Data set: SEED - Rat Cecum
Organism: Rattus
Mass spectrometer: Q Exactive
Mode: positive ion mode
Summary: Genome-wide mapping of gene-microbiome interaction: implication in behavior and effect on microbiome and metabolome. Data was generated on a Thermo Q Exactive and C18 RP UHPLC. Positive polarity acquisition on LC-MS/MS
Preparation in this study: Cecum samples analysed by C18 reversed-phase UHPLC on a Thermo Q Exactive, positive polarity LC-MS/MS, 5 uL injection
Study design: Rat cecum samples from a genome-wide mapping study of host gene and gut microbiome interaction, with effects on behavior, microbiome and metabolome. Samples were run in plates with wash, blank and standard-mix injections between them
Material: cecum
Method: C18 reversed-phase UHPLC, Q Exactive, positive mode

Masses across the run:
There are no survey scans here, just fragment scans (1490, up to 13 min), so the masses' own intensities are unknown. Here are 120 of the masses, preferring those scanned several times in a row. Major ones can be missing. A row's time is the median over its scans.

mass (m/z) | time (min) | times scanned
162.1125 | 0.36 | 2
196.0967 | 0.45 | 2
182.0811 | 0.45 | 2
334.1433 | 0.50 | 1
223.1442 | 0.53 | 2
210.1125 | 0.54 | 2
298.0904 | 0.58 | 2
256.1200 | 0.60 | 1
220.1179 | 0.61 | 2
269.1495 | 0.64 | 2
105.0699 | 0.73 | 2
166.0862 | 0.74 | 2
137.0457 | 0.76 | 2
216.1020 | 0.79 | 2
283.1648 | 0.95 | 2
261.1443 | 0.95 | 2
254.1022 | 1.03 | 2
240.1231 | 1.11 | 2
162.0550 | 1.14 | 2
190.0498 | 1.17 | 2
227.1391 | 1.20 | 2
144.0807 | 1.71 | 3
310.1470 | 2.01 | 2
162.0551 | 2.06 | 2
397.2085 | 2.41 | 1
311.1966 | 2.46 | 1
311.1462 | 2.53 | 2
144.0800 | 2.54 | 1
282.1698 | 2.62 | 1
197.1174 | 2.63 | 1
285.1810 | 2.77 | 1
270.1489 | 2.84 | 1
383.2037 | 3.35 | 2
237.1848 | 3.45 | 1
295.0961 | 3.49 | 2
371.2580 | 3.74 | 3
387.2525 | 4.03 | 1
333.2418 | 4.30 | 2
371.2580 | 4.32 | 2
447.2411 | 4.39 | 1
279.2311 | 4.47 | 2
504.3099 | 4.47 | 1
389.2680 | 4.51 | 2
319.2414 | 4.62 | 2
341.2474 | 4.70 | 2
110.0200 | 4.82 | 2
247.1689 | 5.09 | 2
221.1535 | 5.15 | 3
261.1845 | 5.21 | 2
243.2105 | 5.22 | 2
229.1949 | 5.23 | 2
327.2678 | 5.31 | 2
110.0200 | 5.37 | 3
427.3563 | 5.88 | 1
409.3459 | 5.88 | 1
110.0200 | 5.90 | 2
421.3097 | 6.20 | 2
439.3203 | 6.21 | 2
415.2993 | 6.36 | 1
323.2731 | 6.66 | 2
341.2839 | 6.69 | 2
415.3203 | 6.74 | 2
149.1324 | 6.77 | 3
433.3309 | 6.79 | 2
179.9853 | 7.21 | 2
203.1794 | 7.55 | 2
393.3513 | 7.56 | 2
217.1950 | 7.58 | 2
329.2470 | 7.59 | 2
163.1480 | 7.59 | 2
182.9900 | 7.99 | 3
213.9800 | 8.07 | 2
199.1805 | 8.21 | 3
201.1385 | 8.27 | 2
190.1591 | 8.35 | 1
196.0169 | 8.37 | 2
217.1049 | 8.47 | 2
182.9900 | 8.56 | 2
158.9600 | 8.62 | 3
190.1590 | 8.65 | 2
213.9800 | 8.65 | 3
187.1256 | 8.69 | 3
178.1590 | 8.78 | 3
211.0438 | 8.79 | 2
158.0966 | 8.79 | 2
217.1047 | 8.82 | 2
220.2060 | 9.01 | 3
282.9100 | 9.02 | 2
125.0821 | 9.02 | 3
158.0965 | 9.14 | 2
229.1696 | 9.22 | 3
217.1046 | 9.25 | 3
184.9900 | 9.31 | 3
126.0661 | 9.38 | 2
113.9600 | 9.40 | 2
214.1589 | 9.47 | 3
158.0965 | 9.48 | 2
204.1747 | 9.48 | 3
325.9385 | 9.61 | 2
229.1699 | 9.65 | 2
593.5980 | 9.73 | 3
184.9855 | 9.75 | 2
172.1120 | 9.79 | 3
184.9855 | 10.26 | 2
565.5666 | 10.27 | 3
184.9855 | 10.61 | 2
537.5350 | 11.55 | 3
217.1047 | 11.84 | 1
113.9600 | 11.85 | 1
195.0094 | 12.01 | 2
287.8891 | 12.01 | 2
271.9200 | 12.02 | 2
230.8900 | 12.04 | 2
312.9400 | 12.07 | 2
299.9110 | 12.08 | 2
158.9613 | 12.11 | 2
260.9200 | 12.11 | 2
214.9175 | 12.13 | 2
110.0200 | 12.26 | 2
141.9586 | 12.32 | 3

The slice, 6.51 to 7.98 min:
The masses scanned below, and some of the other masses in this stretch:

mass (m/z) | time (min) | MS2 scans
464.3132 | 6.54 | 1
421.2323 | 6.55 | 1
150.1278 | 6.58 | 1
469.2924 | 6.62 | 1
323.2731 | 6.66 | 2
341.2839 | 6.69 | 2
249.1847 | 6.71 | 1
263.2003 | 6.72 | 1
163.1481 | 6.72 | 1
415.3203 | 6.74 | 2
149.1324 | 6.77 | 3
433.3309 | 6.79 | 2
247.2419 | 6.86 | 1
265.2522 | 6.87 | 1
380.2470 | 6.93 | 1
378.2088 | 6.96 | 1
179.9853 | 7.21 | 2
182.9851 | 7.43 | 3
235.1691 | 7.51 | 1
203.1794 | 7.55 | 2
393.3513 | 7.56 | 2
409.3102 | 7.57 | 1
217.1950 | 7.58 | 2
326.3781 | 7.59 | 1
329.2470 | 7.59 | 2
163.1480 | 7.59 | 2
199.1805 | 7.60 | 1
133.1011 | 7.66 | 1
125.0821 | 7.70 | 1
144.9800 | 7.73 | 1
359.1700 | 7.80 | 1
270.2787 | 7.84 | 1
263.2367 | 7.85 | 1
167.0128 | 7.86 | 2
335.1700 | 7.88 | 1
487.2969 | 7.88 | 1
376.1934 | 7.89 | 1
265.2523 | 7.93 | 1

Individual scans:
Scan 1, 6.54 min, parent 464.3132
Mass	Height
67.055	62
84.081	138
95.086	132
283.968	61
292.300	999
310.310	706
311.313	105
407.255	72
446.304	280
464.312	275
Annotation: [M+H]+ of LPE O-18:2, C23H46NO6P.
Assigned peaks:
- 464.312 = C23H47NO6P+ (precursor)
- 446.304 = C23H45NO5P+ (H2O lost)
- 407.255 = C20H40O6P+ (C3H7N lost)
- 310.310 = C20H40NO+
- 292.300 = C20H38N+
- 95.086 = C7H11+
- 84.081 = C5H10N+
- 67.055 = C5H7+

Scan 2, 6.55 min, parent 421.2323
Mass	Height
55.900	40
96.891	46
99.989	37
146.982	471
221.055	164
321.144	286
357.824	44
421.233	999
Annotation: Likely formula C18H39O7P ([M+Na]+, ion C18H39NaO7P+). Likely class: Organic phosphoric acids and derivatives.
Chance of each structure for C18H39O7P [M+Na]+:
- Tri(butoxyethyl)phosphate, CCCCOCCOP(=O)(OCCOCCCC)OCCOCCCC (0.17)
- something else (0.83)
Assigned peaks:
- 421.233 = C18H39NaO7P+ (precursor)
- 321.144 = C12H27NaO6P+
- 221.055 = C6H15NaO5P+
- 146.982 = C2H5NaO4P+

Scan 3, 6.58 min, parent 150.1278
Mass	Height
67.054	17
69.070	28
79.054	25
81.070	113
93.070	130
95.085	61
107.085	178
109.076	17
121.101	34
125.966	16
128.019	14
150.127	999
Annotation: Composition C10H16N+; not identified further.
Assigned peaks:
- 150.127 = C10H16N+ (precursor)
- 121.101 = C9H13+ (CH3N lost)
- 107.085 = C8H11+ (C2H5N lost)
- 95.085 = C7H11+ (C3H5N lost)
- 93.070 = C7H9+ (C3H7N lost)
- 81.070 = C6H9+ (C4H7N lost)
- 79.054 = C6H7+ (C4H9N lost)
- 69.070 = C5H9+ (C5H7N lost)
- 67.054 = C5H7+ (C5H9N lost)

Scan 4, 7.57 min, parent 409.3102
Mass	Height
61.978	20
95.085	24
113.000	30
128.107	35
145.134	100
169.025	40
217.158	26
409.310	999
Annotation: Ion formula probably C28H41O2+. This scan alone may not settle the call.

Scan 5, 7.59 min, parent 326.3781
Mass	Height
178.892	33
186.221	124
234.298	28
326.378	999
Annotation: [M]+ of C22H48N; probably Didecyl-dimethylammonium, CCCCCCCCCC[N+](C)(C)CCCCCCCCCC or a near isomer. Likely class: Organonitrogen compounds.
Assigned peaks:
- 326.378 = C22H48N+ (precursor)
- 186.221 = C12H28N+

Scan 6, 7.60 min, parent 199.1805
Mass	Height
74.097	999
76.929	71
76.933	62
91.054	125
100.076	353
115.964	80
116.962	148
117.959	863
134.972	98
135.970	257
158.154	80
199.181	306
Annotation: Likely formula C11H22N2O ([M+H]+, ion C11H23N2O+). Likely class: Organic carbonic acids and derivatives.
Chance of each structure for C11H22N2O [M+H]+:
- 3-cyclohexyl-1,1-diethylurea, CCN(CC)C(=O)NC1CCCCC1 (0.49)
- something else (0.51)
Assigned peaks:
- 199.181 = C11H23N2O+ (precursor)
- 158.154 = C9H20NO+ (C2H3N lost)
- 100.076 = C5H10NO+ (C6H13N lost)
- 91.054 = C7H7+
- 74.097 = C4H12N+

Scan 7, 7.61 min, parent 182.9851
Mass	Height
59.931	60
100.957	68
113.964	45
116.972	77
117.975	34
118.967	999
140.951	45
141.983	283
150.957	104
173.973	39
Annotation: Reads as inorganic or metal-containing ion.

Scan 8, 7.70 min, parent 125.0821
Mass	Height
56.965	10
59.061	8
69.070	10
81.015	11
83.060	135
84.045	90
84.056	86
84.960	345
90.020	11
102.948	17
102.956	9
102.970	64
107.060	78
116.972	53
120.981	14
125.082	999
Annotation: Likely formula C5H8N4 ([M+H]+, ion C5H9N4+).

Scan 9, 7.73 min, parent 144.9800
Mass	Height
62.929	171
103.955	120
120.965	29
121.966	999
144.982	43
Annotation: Reads as inorganic or metal-containing ion. This scan alone may not settle the call.

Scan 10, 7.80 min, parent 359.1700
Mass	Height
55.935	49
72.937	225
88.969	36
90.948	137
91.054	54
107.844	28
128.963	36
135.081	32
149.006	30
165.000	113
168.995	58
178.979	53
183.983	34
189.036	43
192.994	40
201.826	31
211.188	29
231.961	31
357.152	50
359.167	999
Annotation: Likely iron adduct ion: FeC17H35O2S+.

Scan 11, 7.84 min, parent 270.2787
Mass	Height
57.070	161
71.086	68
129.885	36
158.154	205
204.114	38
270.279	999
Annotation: Likely formula C17H35NO ([M+H]+, ion C17H36NO+).
Chance of each structure for C17H35NO [M+H]+:
- 7-methyl-N-octyloctanamide, CCCCCCCCNC(=O)CCCCCC(C)C (0.25)
- Capsi-amide, CC(=O)NCCCCCCCCCCCCC(C)C (0.07)
- N-octylnonanamide, CCCCCCCCNC(=O)CCCCCCCC (0.06)
- something else (0.62)
Assigned peaks:
- 270.279 = C17H36NO+ (precursor)
- 158.154 = C9H20NO+
- 71.086 = C5H11+
- 57.070 = C4H9+

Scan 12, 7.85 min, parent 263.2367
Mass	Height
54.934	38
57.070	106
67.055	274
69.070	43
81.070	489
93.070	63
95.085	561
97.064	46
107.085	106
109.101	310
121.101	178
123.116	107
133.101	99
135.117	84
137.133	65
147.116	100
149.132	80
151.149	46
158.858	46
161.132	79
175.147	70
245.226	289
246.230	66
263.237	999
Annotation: Composition C18H31O+; not identified further.
Assigned peaks:
- 263.237 = C18H31O+ (precursor)
- 245.226 = C18H29+ (H2O lost)
- 175.147 = C13H19+ (C5H12O lost)
- 161.132 = C12H17+
- 151.149 = C11H19+
- 149.132 = C11H17+
- 147.116 = C11H15+
- 137.133 = C10H17+
- 135.117 = C10H15+
- 133.101 = C10H13+
- 123.116 = C9H15+
- 121.101 = C9H13+
- 109.101 = C8H13+
- 107.085 = C8H11+
- 97.064 = C6H9O+
- 95.085 = C7H11+
- 93.070 = C7H9+
- 81.070 = C6H9+
- 69.070 = C5H9+
- 67.055 = C5H7+
- 57.070 = C4H9+

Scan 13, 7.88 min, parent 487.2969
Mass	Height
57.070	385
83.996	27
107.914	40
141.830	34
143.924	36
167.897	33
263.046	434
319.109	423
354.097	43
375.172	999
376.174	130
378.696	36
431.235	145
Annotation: [M+H]+ of C29H43O4P; best candidate, uncertain: CC(C)(C)c1cc2c(c(C(C)(C)C)c1)OP(=O)(O)Oc1c(cc(C(C)(C)C)cc1C(C)(C)C)C2. Likely class: Organic phosphoric acids and derivatives.
Chance of each structure for C29H43O4P [M+H]+:
- CC(C)(C)c1cc2c(c(C(C)(C)C)c1)OP(=O)(O)Oc1c(cc(C(C)(C)C)cc1C(C)(C)C)C2 (0.52)
- CC(C)(C)c1ccc2c(C(C)(C)C)c1Cc1c(C(C)(C)C)ccc(c1C(C)(C)C)OP(=O)(O)O2 (0.04)
- COP1(=O)Oc2c(cc(C(C)(C)C)cc2C(C)(C)C)-c2cc(C(C)(C)C)cc(C(C)(C)C)c2O1 (0.04)
- CC(C)(C)c1cc2c(c(C(C)(C)C)c1)Cc1c(cc(C(C)(C)C)cc1C(C)(C)C)OP(=O)(O)O2 (0.04)
- something else (0.36)
Assigned peaks:
- 431.235 = C25H36O4P+ (C4H8 lost)
- 375.172 = C21H28O4P+
- 319.109 = C17H20O4P+
- 263.046 = C13H12O4P+
- 57.070 = C4H9+

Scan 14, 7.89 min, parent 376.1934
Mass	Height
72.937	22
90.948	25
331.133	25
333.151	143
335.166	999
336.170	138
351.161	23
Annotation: Candidate ion formulas, none certain: C21H30NO3S+, score 0.48. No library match.

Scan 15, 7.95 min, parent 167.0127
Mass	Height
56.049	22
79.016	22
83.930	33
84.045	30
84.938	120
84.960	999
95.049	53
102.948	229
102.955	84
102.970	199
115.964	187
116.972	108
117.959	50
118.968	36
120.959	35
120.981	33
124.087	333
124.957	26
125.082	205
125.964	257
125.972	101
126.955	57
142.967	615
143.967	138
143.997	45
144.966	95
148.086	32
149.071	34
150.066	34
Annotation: Reads as inorganic or metal-containing ion.

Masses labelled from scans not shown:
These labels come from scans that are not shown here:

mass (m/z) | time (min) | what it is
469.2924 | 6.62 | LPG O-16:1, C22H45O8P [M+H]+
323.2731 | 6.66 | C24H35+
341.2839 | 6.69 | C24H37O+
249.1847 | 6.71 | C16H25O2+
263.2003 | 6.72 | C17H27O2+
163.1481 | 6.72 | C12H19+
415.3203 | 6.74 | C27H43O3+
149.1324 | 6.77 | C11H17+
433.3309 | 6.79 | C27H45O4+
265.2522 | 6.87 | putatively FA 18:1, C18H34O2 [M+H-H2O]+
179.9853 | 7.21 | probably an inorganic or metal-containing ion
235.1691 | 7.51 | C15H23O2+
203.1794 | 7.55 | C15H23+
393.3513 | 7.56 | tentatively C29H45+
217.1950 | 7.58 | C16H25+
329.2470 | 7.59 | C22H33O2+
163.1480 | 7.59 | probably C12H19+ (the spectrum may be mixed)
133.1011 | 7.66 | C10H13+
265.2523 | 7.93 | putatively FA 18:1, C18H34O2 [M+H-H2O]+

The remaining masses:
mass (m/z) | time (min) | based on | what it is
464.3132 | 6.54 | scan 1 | LPE O-18:2, C23H46NO6P [M+H]+
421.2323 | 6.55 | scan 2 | probably C18H39O7P [M+Na]+
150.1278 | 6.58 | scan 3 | C10H16N+
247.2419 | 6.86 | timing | probably [M+H-2H2O]+ of the molecule that gives 265.2522 (putatively FA 18:1)
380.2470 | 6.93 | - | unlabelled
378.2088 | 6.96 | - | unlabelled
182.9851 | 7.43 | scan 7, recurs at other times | probably an inorganic or metal-containing ion (perhaps background, or a peak's tail)
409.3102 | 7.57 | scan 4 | tentatively C28H41O2+
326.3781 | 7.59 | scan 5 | likely Didecyl-dimethylammonium or an isomer, C22H48N [M]+, usually a lab contaminant
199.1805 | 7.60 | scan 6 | probably C11H22N2O [M+H]+
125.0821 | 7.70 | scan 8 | probably C5H8N4 [M+H]+
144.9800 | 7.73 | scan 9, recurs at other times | probably an inorganic or metal-containing ion (perhaps background, or a peak's tail)
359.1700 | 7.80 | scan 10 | probably an iron adduct ion
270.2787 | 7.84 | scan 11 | probably C17H35NO [M+H]+
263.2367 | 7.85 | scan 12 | C18H31O+
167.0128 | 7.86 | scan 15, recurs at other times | probably an inorganic or metal-containing ion (perhaps background, or a peak's tail)
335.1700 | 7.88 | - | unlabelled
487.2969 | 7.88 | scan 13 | tentatively CC(C)(C)c1cc2c(c(C(C)(C)C)c1)OP(=O)(O)Oc1c(cc(C(C)(C)C)cc1C(C)(C)C)C2, C29H43O4P [M+H]+, usually a lab contaminant
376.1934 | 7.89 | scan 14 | unlabelled

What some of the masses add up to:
- At 6.87 min, 2 masses probably come from one molecule, putatively FA 18:1 (C18H34O2): 265.2522 [M+H-H2O]+ and 247.2419 [M+H-2H2O]+.